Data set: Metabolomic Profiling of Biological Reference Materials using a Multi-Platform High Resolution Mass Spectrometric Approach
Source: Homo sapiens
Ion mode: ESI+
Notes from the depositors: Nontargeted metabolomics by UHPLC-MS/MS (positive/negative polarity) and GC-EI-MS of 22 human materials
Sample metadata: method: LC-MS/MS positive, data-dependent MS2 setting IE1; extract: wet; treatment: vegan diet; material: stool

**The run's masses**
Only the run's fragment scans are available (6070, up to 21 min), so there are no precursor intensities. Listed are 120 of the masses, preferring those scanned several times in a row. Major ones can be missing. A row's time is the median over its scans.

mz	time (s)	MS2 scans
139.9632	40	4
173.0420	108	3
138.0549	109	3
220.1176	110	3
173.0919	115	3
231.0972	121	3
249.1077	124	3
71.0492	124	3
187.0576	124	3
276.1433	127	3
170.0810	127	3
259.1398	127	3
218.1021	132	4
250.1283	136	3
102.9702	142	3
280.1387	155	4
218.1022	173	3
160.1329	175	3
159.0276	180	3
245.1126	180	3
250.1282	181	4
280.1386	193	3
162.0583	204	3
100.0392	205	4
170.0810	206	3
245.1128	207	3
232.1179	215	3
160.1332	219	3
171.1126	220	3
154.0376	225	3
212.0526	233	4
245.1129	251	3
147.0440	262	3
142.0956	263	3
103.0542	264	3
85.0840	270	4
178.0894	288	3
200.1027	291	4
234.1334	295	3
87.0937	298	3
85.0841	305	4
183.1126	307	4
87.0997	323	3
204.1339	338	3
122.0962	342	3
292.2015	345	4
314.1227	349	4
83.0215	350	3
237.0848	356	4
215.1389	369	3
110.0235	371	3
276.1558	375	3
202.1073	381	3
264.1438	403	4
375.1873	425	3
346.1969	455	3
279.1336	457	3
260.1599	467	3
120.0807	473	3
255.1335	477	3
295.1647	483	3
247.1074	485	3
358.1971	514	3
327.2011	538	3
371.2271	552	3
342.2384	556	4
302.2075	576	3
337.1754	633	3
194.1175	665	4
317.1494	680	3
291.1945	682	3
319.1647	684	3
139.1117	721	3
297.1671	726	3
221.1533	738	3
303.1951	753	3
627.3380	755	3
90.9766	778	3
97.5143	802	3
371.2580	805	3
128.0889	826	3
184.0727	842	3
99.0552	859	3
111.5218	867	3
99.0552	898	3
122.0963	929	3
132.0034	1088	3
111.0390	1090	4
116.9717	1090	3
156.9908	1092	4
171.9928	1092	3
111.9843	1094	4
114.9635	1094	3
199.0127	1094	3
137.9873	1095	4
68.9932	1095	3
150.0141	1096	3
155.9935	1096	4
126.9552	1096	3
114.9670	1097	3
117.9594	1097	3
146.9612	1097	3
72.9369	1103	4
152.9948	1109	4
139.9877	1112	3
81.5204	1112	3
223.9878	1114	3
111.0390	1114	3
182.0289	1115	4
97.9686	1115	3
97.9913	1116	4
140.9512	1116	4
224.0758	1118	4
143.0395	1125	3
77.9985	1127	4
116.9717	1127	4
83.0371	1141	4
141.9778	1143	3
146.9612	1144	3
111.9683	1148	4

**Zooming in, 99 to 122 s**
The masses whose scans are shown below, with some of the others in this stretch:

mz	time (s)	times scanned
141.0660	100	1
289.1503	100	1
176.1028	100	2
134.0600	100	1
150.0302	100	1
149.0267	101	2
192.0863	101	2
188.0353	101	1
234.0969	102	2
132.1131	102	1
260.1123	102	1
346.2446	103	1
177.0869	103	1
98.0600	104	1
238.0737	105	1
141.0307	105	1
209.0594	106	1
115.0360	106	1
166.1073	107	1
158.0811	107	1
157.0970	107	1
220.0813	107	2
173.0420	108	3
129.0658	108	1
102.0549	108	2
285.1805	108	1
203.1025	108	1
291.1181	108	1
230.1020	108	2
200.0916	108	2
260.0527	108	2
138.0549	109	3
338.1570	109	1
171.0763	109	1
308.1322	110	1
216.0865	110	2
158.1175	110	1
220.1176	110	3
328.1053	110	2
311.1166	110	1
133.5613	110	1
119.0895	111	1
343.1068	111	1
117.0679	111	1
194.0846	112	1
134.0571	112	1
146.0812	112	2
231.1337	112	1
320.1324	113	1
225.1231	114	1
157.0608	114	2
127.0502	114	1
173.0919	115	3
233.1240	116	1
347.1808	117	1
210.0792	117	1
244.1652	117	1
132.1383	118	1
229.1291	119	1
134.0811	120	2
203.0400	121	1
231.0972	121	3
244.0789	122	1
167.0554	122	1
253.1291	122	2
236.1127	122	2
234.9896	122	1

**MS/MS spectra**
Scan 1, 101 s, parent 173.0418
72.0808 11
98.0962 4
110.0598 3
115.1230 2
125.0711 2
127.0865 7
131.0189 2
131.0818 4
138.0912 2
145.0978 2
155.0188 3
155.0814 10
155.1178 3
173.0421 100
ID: Best ion formula, uncertain: C5H10NaO5+. This ion alone may not settle the call.

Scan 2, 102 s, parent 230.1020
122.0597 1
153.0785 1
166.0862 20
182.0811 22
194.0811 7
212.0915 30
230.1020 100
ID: C10H16NO5+; most likely C10H15NO5 as [M+H]+. No structure assigned. (p = 0.96).
Ranked candidates for C10H15NO5 [M+H]+: 0.10 CC1OC(=O)C2(CO)N(C)C(=O)C(C)C12O; 0.09 Cc1ncc(CO)c(C(O)C(O)CO)c1O; 0.81 something else
Peaks: m/z 122.0597 C7H8NO+ (C3H8O4 lost); m/z 166.0862 C9H12NO2+ (CH2O2 + H2O lost); m/z 182.0811 C9H12NO3+ (CH4O2 lost); m/z 194.0811 C10H12NO3+ (2 H2O lost); m/z 212.0915 C10H14NO4+ (H2O lost); m/z 230.1020 C10H16NO5+ precursor

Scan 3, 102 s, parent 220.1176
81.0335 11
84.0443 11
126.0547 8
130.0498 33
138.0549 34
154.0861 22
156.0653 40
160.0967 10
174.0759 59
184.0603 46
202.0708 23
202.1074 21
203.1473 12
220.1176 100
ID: The ion is C9H18NO5+. (p = 0.99).
Peaks: m/z 81.0335 C5H5O+; m/z 84.0443 C4H6NO+ (C5H12O4 lost); m/z 126.0547 C6H8NO2+; m/z 130.0498 C5H8NO3+ (C4H10O2 lost); m/z 138.0549 C7H8NO2+; m/z 154.0861 C8H12NO2+; m/z 156.0653 C7H10NO3+; m/z 160.0967 C7H14NO3+ (C2H4O2 lost); m/z 174.0759 C7H12NO4+ (C2H6O lost); m/z 202.1074 C9H16NO4+ (H2O lost); m/z 220.1176 C9H18NO5+ precursor

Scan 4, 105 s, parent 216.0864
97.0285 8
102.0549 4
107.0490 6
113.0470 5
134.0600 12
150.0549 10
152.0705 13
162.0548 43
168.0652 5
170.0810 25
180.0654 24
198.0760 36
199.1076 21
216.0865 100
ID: The ion is C9H14NO5+. (p = 1.00).
Peaks: m/z 97.0285 C5H5O2+ (C4H9NO3 lost); m/z 102.0549 C4H8NO2+ (C5H6O3 lost); m/z 107.0490 C7H7O+ (C2H7NO4 lost); m/z 134.0600 C8H8NO+; m/z 150.0549 C8H8NO2+; m/z 152.0705 C8H10NO2+ (CH2O2 + H2O lost); m/z 162.0548 C9H8NO2+ (3 H2O lost); m/z 168.0652 C8H10NO3+ (CH4O2 lost); m/z 170.0810 C8H12NO3+ (CH2O2 lost); m/z 180.0654 C9H10NO3+ (2 H2O lost); m/z 198.0760 C9H12NO4+ (H2O lost); m/z 216.0865 C9H14NO5+ precursor

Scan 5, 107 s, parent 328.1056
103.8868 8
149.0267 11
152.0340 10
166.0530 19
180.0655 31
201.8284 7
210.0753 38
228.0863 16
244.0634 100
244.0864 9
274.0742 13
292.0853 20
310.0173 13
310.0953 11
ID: C11H22NO8S+; most likely C11H21NO8S as [M+H]+. No structure assigned. (p = 0.88). Likely class: Carboxylic acids and derivatives.
Ranked candidates for C11H21NO8S [M+H]+: 0.13 CS(=O)CCC(NCC(=O)C(O)C(O)C(O)CO)C(=O)O (in silico); 0.87 something else
Peaks: m/z 149.0267 C5H9O3S+ (C6H13NO5 lost); m/z 152.0340 C7H6NO3+; m/z 166.0530 C5H12NO3S+ (C6H10O5 lost); m/z 180.0655 C9H10NO3+; m/z 210.0753 C10H12NO4+; m/z 228.0863 C10H14NO5+; m/z 244.0634 C10H14NO4S+; m/z 274.0742 C11H16NO5S+ (3 H2O lost); m/z 292.0853 C11H18NO6S+ (2 H2O lost); m/z 310.0953 C11H20NO7S+ (H2O lost)

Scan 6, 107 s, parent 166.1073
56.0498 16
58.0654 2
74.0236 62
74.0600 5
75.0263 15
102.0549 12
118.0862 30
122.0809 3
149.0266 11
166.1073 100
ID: The ion is C6H16NO4+. (p = 1.00).
Peaks: m/z 56.0498 C3H6N+; m/z 58.0654 C3H8N+ (C3H8O4 lost); m/z 74.0236 C2H4NO2+; m/z 74.0600 C3H8NO+ (C3H8O3 lost); m/z 102.0549 C4H8NO2+; m/z 118.0862 C5H12NO2+ (CH4O2 lost); m/z 122.0809 C4H12NO3+ (C2H4O lost); m/z 166.1073 C6H16NO4+ precursor

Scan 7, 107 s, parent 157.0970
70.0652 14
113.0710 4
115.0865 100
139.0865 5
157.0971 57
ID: The ion is C7H13N2O2+. Possibly formed in the source. (p = 1.00).
Peaks: m/z 70.0652 C4H8N+ (C3H5NO2 lost); m/z 113.0710 C5H9N2O+ (C2H4O lost); m/z 115.0865 C5H11N2O+ (C2H2O lost); m/z 139.0865 C7H11N2O+ (H2O lost); m/z 157.0971 C7H13N2O2+ precursor

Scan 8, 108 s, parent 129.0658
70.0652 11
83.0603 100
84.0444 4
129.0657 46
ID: C5H9N2O2+; most likely C5H8N2O2 as [M+H]+. No structure assigned. (p = 0.86). Likely class: Carboxylic acids and derivatives.
Ranked candidates for C5H8N2O2 [M+H]+: 0.09 1,4,5,6-tetrahydropyridazine-6-carboxylic acid, O=C(O)C1CCC=NN1; 0.08 3-methyl-4,5-dihydro-1H-pyrazole-5-carboxylic acid, CC1=NNC(C(=O)O)C1; 0.07 1,2,5,6-tetrahydropyrimidine-6-carboxylic acid, O=C(O)C1CC=NCN1; 0.06 2-Amino-4-cyanobutanoic acid, N#CCCC(N)C(=O)O; 0.70 something else
Peaks: m/z 70.0652 C4H8N+ (CHNO2 lost); m/z 83.0603 C4H7N2+ (CH2O2 lost); m/z 84.0444 C4H6NO+ (CH3NO lost); m/z 129.0657 C5H9N2O2+ precursor

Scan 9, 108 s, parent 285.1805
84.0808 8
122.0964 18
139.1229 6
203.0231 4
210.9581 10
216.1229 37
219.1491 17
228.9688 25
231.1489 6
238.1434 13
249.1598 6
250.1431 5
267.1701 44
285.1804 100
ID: The ion is C14H25N2O4+. (p = 0.95).
Peaks: m/z 84.0808 C5H10N+; m/z 122.0964 C8H12N+ (C6H13NO4 lost); m/z 139.1229 C8H15N2+ (C6H10O4 lost); m/z 216.1229 C10H18NO4+ (C4H7N lost); m/z 219.1491 C13H19N2O+; m/z 231.1489 C14H19N2O+ (3 H2O lost); m/z 238.1434 C13H20NO3+ (CH5NO lost); m/z 249.1598 C14H21N2O2+ (2 H2O lost); m/z 250.1431 C14H20NO3+ (H2O + NH3 lost); m/z 267.1701 C14H23N2O3+ (H2O lost); m/z 285.1804 C14H25N2O4+ precursor

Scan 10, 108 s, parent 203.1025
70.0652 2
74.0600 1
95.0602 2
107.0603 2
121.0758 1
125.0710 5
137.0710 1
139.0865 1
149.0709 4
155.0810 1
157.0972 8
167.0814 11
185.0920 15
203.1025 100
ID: The ion is C8H15N2O4+. (p = 0.99).
Peaks: m/z 70.0652 C4H8N+ (C4H7NO4 lost); m/z 74.0600 C3H8NO+ (C5H7NO3 lost); m/z 95.0602 C5H7N2+ (C3H8O4 lost); m/z 107.0603 C6H7N2+; m/z 121.0758 C7H9N2+; m/z 125.0710 C6H9N2O+ (C2H6O3 lost); m/z 137.0710 C7H9N2O+; m/z 139.0865 C7H11N2O+ (CH2O2 + H2O lost); m/z 149.0709 C8H9N2O+ (3 H2O lost); m/z 155.0810 C7H11N2O2+ (CH4O2 lost); m/z 157.0972 C7H13N2O2+ (CH2O2 lost); m/z 167.0814 C8H11N2O2+ (2 H2O lost); m/z 185.0920 C8H13N2O3+ (H2O lost); m/z 203.1025 C8H15N2O4+ precursor

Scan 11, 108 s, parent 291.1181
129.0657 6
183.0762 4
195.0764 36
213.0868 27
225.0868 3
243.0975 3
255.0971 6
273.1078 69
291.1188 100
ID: Best ion formula, uncertain: C11H19N2O7+. (p = 0.51).
Peaks: m/z 129.0657 C5H9N2O2+ (C6H10O5 lost); m/z 183.0762 C8H11N2O3+ (C3H8O4 lost); m/z 195.0764 C9H11N2O3+; m/z 213.0868 C9H13N2O4+ (C2H6O3 lost); m/z 225.0868 C10H13N2O4+; m/z 243.0975 C10H15N2O5+ (CH4O2 lost); m/z 255.0971 C11H15N2O5+ (2 H2O lost); m/z 273.1078 C11H17N2O6+ (H2O lost); m/z 291.1188 C11H19N2O7+ precursor

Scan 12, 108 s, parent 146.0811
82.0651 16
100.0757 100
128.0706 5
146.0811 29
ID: The ion is C6H12NO3+. (p = 1.00).
Peaks: m/z 82.0651 C5H8N+ (CH2O2 + H2O lost); m/z 100.0757 C5H10NO+ (CH2O2 lost); m/z 128.0706 C6H10NO2+ (H2O lost); m/z 146.0811 C6H12NO3+ precursor

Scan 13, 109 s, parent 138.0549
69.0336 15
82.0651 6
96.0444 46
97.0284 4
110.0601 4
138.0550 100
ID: The ion is C7H8NO2+. (p = 1.00).
Peaks: m/z 69.0336 C4H5O+ (C3H3NO lost); m/z 82.0651 C5H8N+ (C2O2 lost); m/z 96.0444 C5H6NO+ (C2H2O lost); m/z 97.0284 C5H5O2+ (C2H3N lost); m/z 110.0601 C6H8NO+ (CO lost); m/z 138.0550 C7H8NO2+ precursor

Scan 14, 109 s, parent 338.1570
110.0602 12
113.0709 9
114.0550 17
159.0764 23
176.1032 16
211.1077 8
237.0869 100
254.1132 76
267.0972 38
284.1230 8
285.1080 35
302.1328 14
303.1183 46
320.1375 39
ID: C12H24N3O8+; most likely C12H23N3O8 as [M+H]+. No structure assigned. (p = 0.97).
Ranked candidates for C12H23N3O8 [M+H]+: 0.12 NC(=O)NCCCC(NCC(=O)C(O)C(O)C(O)CO)C(=O)O (in silico); 0.03 NC(=O)NCCCC(NCC1(O)OC(CO)C(O)C1O)C(=O)O (in silico); 0.85 something else
Peaks: m/z 110.0602 C6H8NO+; m/z 113.0709 C5H9N2O+; m/z 114.0550 C5H8NO2+; m/z 159.0764 C6H11N2O3+ (C6H13NO5 lost); m/z 176.1032 C6H14N3O3+ (C6H10O5 lost); m/z 211.1077 C10H15N2O3+; m/z 237.0869 C11H13N2O4+; m/z 254.1132 C11H16N3O4+; m/z 267.0972 C12H15N2O5+; m/z 284.1230 C12H18N3O5+ (3 H2O lost); m/z 285.1080 C12H17N2O6+ (2 H2O + NH3 lost); m/z 303.1183 C12H19N2O7+ (H2O + NH3 lost)

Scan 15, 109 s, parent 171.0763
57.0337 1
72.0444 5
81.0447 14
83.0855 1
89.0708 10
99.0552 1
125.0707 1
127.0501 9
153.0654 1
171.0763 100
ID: C7H11N2O3+; most likely C7H10N2O3 as [M+H]+. No structure assigned. (p = 0.74).
Ranked candidates for C7H10N2O3 [M+H]+: 0.12 O=C(Cn1ccnc1)OCCO (in silico); 0.88 something else
Peaks: m/z 57.0337 C3H5O+ (C4H6N2O2 lost); m/z 72.0444 C3H6NO+ (C4H5NO2 lost); m/z 81.0447 C4H5N2+ (C3H6O3 lost); m/z 83.0855 C6H11+ (CN2O3 lost); m/z 89.0708 C3H9N2O+ (C4H2O2 lost); m/z 99.0552 C4H7N2O+ (C3H4O2 lost); m/z 125.0707 C6H9N2O+ (CH2O2 lost); m/z 127.0501 C5H7N2O2+ (C2H4O lost); m/z 153.0654 C7H9N2O2+ (H2O lost); m/z 171.0763 C7H11N2O3+ precursor

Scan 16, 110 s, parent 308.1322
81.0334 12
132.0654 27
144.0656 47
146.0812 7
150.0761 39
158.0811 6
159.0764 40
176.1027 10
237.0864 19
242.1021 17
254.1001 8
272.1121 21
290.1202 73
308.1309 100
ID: Mass differences fit 2 H2O to 272.1121, 3 H2O to 254.1001. Low-mass fragments fit 159.0764 C6H11N2O3+, 158.0811 C7H12NO3+, 150.0761 C5H12NO4+, 146.0812 C6H12NO3+, 144.0656 C6H10NO3+, 132.0654 C5H10NO3+, 81.0334 C5H5O+. No confident formula. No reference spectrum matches.

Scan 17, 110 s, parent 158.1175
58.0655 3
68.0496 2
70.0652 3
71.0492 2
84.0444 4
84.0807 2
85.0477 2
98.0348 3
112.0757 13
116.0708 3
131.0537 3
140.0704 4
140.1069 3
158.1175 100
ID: C8H16NO2+; most likely C8H15NO2 as [M+H]+. No structure assigned. (p = 0.84).
Peaks: m/z 58.0655 C3H8N+ (C5H8O2 lost); m/z 68.0496 C4H6N+ (C4H10O2 lost); m/z 70.0652 C4H8N+ (C4H8O2 lost); m/z 71.0492 C4H7O+ (C4H9NO lost); m/z 84.0444 C4H6NO+ (C4H10O lost); m/z 84.0807 C5H10N+ (C3H6O2 lost); m/z 112.0757 C6H10NO+ (C2H6O lost); m/z 116.0708 C5H10NO2+ (C3H6 lost); m/z 140.1069 C8H14NO+ (H2O lost); m/z 158.1175 C8H16NO2+ precursor

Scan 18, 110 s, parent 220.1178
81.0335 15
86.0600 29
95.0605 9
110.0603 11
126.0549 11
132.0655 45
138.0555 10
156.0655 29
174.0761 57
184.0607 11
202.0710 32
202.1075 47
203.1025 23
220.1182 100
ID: C9H18NO5+; most likely C9H17NO5 as [M+H]+. No structure assigned. (p = 0.93).
Ranked candidates for C9H17NO5 [M+H]+: 0.07 Hyacinthacine c4, CC1C(O)C(O)C2C(O)C(O)C(CO)N12; 0.07 CC(C)C(NC(C(=O)O)C(C)O)C(=O)O; 0.04 O=C(O)C1CCCN1CC(O)C(O)CO; 0.82 something else
Peaks: m/z 81.0335 C5H5O+; m/z 86.0600 C4H8NO+ (C5H10O4 lost); m/z 110.0603 C6H8NO+; m/z 126.0549 C6H8NO2+; m/z 132.0655 C5H10NO3+ (C4H8O2 lost); m/z 138.0555 C7H8NO2+; m/z 156.0655 C7H10NO3+; m/z 174.0761 C7H12NO4+ (C2H6O lost); m/z 202.1075 C9H16NO4+ (H2O lost); m/z 220.1182 C9H18NO5+ precursor

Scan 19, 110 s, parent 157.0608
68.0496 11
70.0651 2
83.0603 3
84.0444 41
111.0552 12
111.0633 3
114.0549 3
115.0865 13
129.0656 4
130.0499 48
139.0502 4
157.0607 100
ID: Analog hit: N-carbamyl-glutamine | NC(=O)NC(CCC(=O)O)C(=O)O | [M+H]+ | delta -34.0055 | -H2O2. Formula C6H8N2O3, [M+H]+. Treat the relationship as a lead only.
Peaks: m/z 68.0496 C4H6N+ (C2H3NO3 lost); m/z 84.0444 C4H6NO+ (C2H3NO2 lost); m/z 111.0552 C5H7N2O+ (CH2O2 lost); m/z 114.0549 C5H8NO2+ (HNCO lost); m/z 130.0499 C5H8NO3+ (HCN lost); m/z 139.0502 C6H7N2O2+ (H2O lost); m/z 157.0607 C6H9N2O3+ precursor

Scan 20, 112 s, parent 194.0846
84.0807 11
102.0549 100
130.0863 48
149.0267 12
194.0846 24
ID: C7H16NO3S+; most likely C7H15NO3S as [M+H]+. No structure assigned. (p = 0.98).
Ranked candidates for C7H15NO3S [M+H]+: 0.19 CCNC(CCS(C)=O)C(=O)O (in silico); 0.81 something else
Peaks: m/z 84.0807 C5H10N+ (C2H6O3S lost); m/z 102.0549 C4H8NO2+ (C3H8OS lost); m/z 130.0863 C6H12NO2+ (CH4OS lost); m/z 149.0267 C5H9O3S+ (C2H7N lost); m/z 194.0846 C7H16NO3S+ precursor

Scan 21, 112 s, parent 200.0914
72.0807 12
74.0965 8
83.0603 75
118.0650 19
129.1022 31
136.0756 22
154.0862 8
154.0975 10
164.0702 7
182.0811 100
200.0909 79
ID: The ion is C9H14NO4+. (p = 0.97).
Peaks: m/z 72.0807 C4H10N+ (C5H4O4 lost); m/z 118.0650 C8H8N+; m/z 136.0756 C8H10NO+ (CH2O2 + H2O lost); m/z 154.0862 C8H12NO2+ (CH2O2 lost); m/z 164.0702 C9H10NO2+ (2 H2O lost); m/z 182.0811 C9H12NO3+ (H2O lost); m/z 200.0909 C9H14NO4+ precursor

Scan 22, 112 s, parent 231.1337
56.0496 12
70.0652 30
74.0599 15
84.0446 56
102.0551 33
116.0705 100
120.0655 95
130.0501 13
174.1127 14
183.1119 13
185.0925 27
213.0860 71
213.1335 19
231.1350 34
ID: The ion is C10H19N2O4+. (p = 1.00). Likely class: Carboxylic acids and derivatives.
Peaks: m/z 56.0496 C3H6N+ (C7H13NO4 lost); m/z 70.0652 C4H8N+ (C6H11NO4 lost); m/z 74.0599 C3H8NO+ (C7H11NO3 lost); m/z 84.0446 C4H6NO+ (C6H13NO3 lost); m/z 102.0551 C4H8NO2+ (C6H11NO2 lost); m/z 116.0705 C5H10NO2+ (C5H9NO2 lost); m/z 120.0655 C4H10NO3+ (C6H9NO lost); m/z 130.0501 C5H8NO3+ (C5H11NO lost); m/z 174.1127 C8H16NO3+ (C2H3NO lost); m/z 183.1119 C9H15N2O2+ (CH4O2 lost); m/z 185.0925 C8H13N2O3+ (C2H6O lost); m/z 231.1350 C10H19N2O4+ precursor

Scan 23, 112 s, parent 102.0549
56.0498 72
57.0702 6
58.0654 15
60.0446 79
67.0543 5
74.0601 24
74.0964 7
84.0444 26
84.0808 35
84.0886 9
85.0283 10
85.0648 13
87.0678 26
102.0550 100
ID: The ion is C4H8NO2+. (p = 0.99).
Peaks: m/z 56.0498 C3H6N+ (CH2O2 lost); m/z 58.0654 C3H8N+ (CO2 lost); m/z 60.0446 C2H6NO+ (C2H2O lost); m/z 74.0601 C3H8NO+ (CO lost); m/z 84.0444 C4H6NO+ (H2O lost); m/z 85.0283 C4H5O2+ (NH3 lost); m/z 102.0550 C4H8NO2+ precursor

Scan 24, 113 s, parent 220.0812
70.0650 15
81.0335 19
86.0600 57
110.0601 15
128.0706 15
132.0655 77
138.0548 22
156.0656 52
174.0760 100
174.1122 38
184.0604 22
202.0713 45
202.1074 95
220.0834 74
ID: C8H14NO6+; most likely C8H13NO6 as [M+H]+. No structure assigned. (p = 0.97).
Peaks: m/z 70.0650 C4H8N+ (C4H6O6 lost); m/z 81.0335 C5H5O+ (C3H9NO5 lost); m/z 86.0600 C4H8NO+ (C4H6O5 lost); m/z 110.0601 C6H8NO+ (C2H6O5 lost); m/z 128.0706 C6H10NO2+ (C2H4O4 lost); m/z 132.0655 C5H10NO3+ (C3H4O3 lost); m/z 138.0548 C7H8NO2+; m/z 156.0656 C7H10NO3+ (CH2O2 + H2O lost); m/z 174.0760 C7H12NO4+ (CH2O2 lost); m/z 184.0604 C8H10NO4+ (2 H2O lost); m/z 202.0713 C8H12NO5+ (H2O lost); m/z 220.0834 C8H14NO6+ precursor

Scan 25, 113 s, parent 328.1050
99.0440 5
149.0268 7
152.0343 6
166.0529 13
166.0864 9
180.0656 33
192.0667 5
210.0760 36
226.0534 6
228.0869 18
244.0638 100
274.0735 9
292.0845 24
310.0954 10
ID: C11H22NO8S+; most likely C11H21NO8S as [M+H]+. No structure assigned. (p = 0.91).
Ranked candidates for C11H21NO8S [M+H]+: 0.13 CS(=O)CCC(NCC(=O)C(O)C(O)C(O)CO)C(=O)O (in silico); 0.87 something else
Peaks: m/z 99.0440 C5H7O2+; m/z 149.0268 C5H9O3S+ (C6H13NO5 lost); m/z 152.0343 C7H6NO3+; m/z 166.0529 C5H12NO3S+ (C6H10O5 lost); m/z 166.0864 C9H12NO2+; m/z 180.0656 C9H10NO3+; m/z 210.0760 C10H12NO4+; m/z 226.0534 C10H12NO3S+; m/z 228.0869 C10H14NO5+; m/z 244.0638 C10H14NO4S+; m/z 274.0735 C11H16NO5S+ (3 H2O lost); m/z 292.0845 C11H18NO6S+ (2 H2O lost); m/z 310.0954 C11H20NO7S+ (H2O lost)

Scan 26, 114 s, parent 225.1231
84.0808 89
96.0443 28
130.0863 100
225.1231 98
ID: The ion is C11H17N2O3+. (p = 1.00).
Peaks: m/z 84.0808 C5H10N+ (C6H7NO3 lost); m/z 96.0443 C5H6NO+ (C6H11NO2 lost); m/z 130.0863 C6H12NO2+ (C5H5NO lost); m/z 225.1231 C11H17N2O3+ precursor

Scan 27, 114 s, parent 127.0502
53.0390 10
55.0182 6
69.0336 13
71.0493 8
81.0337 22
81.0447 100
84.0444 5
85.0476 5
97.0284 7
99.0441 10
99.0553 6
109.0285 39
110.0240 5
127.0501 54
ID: C5H7N2O2+; most likely C5H6N2O2 as [M+H]+. No structure assigned. (p = 0.95).
Ranked candidates for C5H6N2O2 [M+H]+: 0.36 4-imidazoleacetic acid, O=C(O)Cc1cnc[nH]1; 0.07 4,5-dihydropyrimidine-4-carboxylic acid, O=C(O)C1CC=NC=N1; 0.57 something else
Peaks: m/z 53.0390 C4H5+ (CH2N2O2 lost); m/z 55.0182 C3H3O+ (C2H4N2O lost); m/z 69.0336 C4H5O+ (CH2N2O lost); m/z 71.0493 C4H7O+ (CN2O lost); m/z 81.0447 C4H5N2+ (CH2O2 lost); m/z 84.0444 C4H6NO+ (HNCO lost); m/z 99.0553 C4H7N2O+ (CO lost); m/z 110.0240 C5H4NO2+ (NH3 lost); m/z 127.0501 C5H7N2O2+ precursor

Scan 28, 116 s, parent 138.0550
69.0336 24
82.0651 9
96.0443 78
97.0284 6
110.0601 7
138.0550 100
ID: The ion is C7H8NO2+. (p = 1.00).
Peaks: m/z 69.0336 C4H5O+ (C3H3NO lost); m/z 82.0651 C5H8N+ (C2O2 lost); m/z 96.0443 C5H6NO+ (C2H2O lost); m/z 97.0284 C5H5O2+ (C2H3N lost); m/z 110.0601 C6H8NO+ (CO lost); m/z 138.0550 C7H8NO2+ precursor

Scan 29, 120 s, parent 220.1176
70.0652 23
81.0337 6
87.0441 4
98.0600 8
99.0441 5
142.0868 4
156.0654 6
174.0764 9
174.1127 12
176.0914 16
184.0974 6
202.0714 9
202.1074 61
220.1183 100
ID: C9H18NO5+; most likely C9H17NO5 as [M+H]+. No structure assigned. (p = 0.84).
Ranked candidates for C9H17NO5 [M+H]+: 0.20 O=C(O)C1CCCN1CC(O)C(O)CO; 0.05 CC(C)C(NC(C(=O)O)C(C)O)C(=O)O; 0.75 something else
Peaks: m/z 70.0652 C4H8N+ (C5H10O5 lost); m/z 81.0337 C5H5O+; m/z 87.0441 C4H7O2+ (C5H11NO3 lost); m/z 98.0600 C5H8NO+ (C4H10O4 lost); m/z 99.0441 C5H7O2+ (C4H11NO3 lost); m/z 142.0868 C7H12NO2+ (C2H6O3 lost); m/z 156.0654 C7H10NO3+; m/z 174.0764 C7H12NO4+ (C2H6O lost); m/z 174.1127 C8H16NO3+ (CH2O2 lost); m/z 176.0914 C7H14NO4+ (C2H4O lost); m/z 184.0974 C9H14NO3+ (2 H2O lost); m/z 202.1074 C9H16NO4+ (H2O lost); m/z 220.1183 C9H18NO5+ precursor

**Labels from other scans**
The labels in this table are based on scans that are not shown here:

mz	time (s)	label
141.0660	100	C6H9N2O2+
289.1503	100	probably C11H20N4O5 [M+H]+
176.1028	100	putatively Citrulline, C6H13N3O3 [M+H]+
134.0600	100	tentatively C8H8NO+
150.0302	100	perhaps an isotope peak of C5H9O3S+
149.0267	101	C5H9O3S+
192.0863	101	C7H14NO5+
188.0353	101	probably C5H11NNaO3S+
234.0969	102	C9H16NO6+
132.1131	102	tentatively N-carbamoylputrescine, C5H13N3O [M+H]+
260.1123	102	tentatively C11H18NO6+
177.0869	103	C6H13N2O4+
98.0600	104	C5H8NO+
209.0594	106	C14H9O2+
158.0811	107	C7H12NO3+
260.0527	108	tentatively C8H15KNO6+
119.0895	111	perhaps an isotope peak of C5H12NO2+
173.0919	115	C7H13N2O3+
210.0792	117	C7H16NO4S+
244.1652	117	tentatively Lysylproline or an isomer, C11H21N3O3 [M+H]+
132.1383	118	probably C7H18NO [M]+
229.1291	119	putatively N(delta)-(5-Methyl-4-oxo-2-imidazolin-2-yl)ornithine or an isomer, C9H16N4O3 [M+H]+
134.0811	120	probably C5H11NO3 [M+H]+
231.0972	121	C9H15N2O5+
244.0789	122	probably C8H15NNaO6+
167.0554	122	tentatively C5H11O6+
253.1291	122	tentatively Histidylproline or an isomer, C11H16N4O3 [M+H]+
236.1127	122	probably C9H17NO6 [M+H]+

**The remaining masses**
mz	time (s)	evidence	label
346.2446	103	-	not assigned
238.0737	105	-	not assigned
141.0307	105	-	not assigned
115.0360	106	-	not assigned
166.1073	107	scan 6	C6H16NO4+
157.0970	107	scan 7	C7H13N2O2+
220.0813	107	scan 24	probably C8H13NO6 [M+H]+
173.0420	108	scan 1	tentatively C5H10NaO5+
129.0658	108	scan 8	probably C5H8N2O2 [M+H]+
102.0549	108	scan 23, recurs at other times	C4H8NO2+ (perhaps background, or a peak's tail)
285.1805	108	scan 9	C14H25N2O4+
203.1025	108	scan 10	C8H15N2O4+
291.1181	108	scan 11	tentatively C11H19N2O7+
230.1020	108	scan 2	probably C10H15NO5 [M+H]+
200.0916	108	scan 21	C9H14NO4+
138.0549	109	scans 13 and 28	C7H8NO2+
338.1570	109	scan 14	probably C12H23N3O8 [M+H]+
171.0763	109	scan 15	probably C7H10N2O3 [M+H]+
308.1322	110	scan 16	not assigned
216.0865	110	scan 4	C9H14NO5+
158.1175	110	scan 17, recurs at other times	probably C8H15NO2 [M+H]+ (perhaps background, or a peak's tail)
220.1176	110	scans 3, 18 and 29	probably C9H17NO5 [M+H]+
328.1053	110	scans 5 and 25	probably C11H21NO8S [M+H]+
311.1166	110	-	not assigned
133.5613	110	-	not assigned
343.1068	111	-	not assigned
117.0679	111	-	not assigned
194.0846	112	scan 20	probably C7H15NO3S [M+H]+
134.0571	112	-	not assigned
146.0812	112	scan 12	C6H12NO3+
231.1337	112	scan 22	C10H19N2O4+
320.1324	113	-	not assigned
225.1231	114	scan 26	C11H17N2O3+
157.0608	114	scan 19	probably C6H8N2O3 [M+H]+
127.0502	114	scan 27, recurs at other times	probably C5H6N2O2 [M+H]+ (perhaps background, or a peak's tail)
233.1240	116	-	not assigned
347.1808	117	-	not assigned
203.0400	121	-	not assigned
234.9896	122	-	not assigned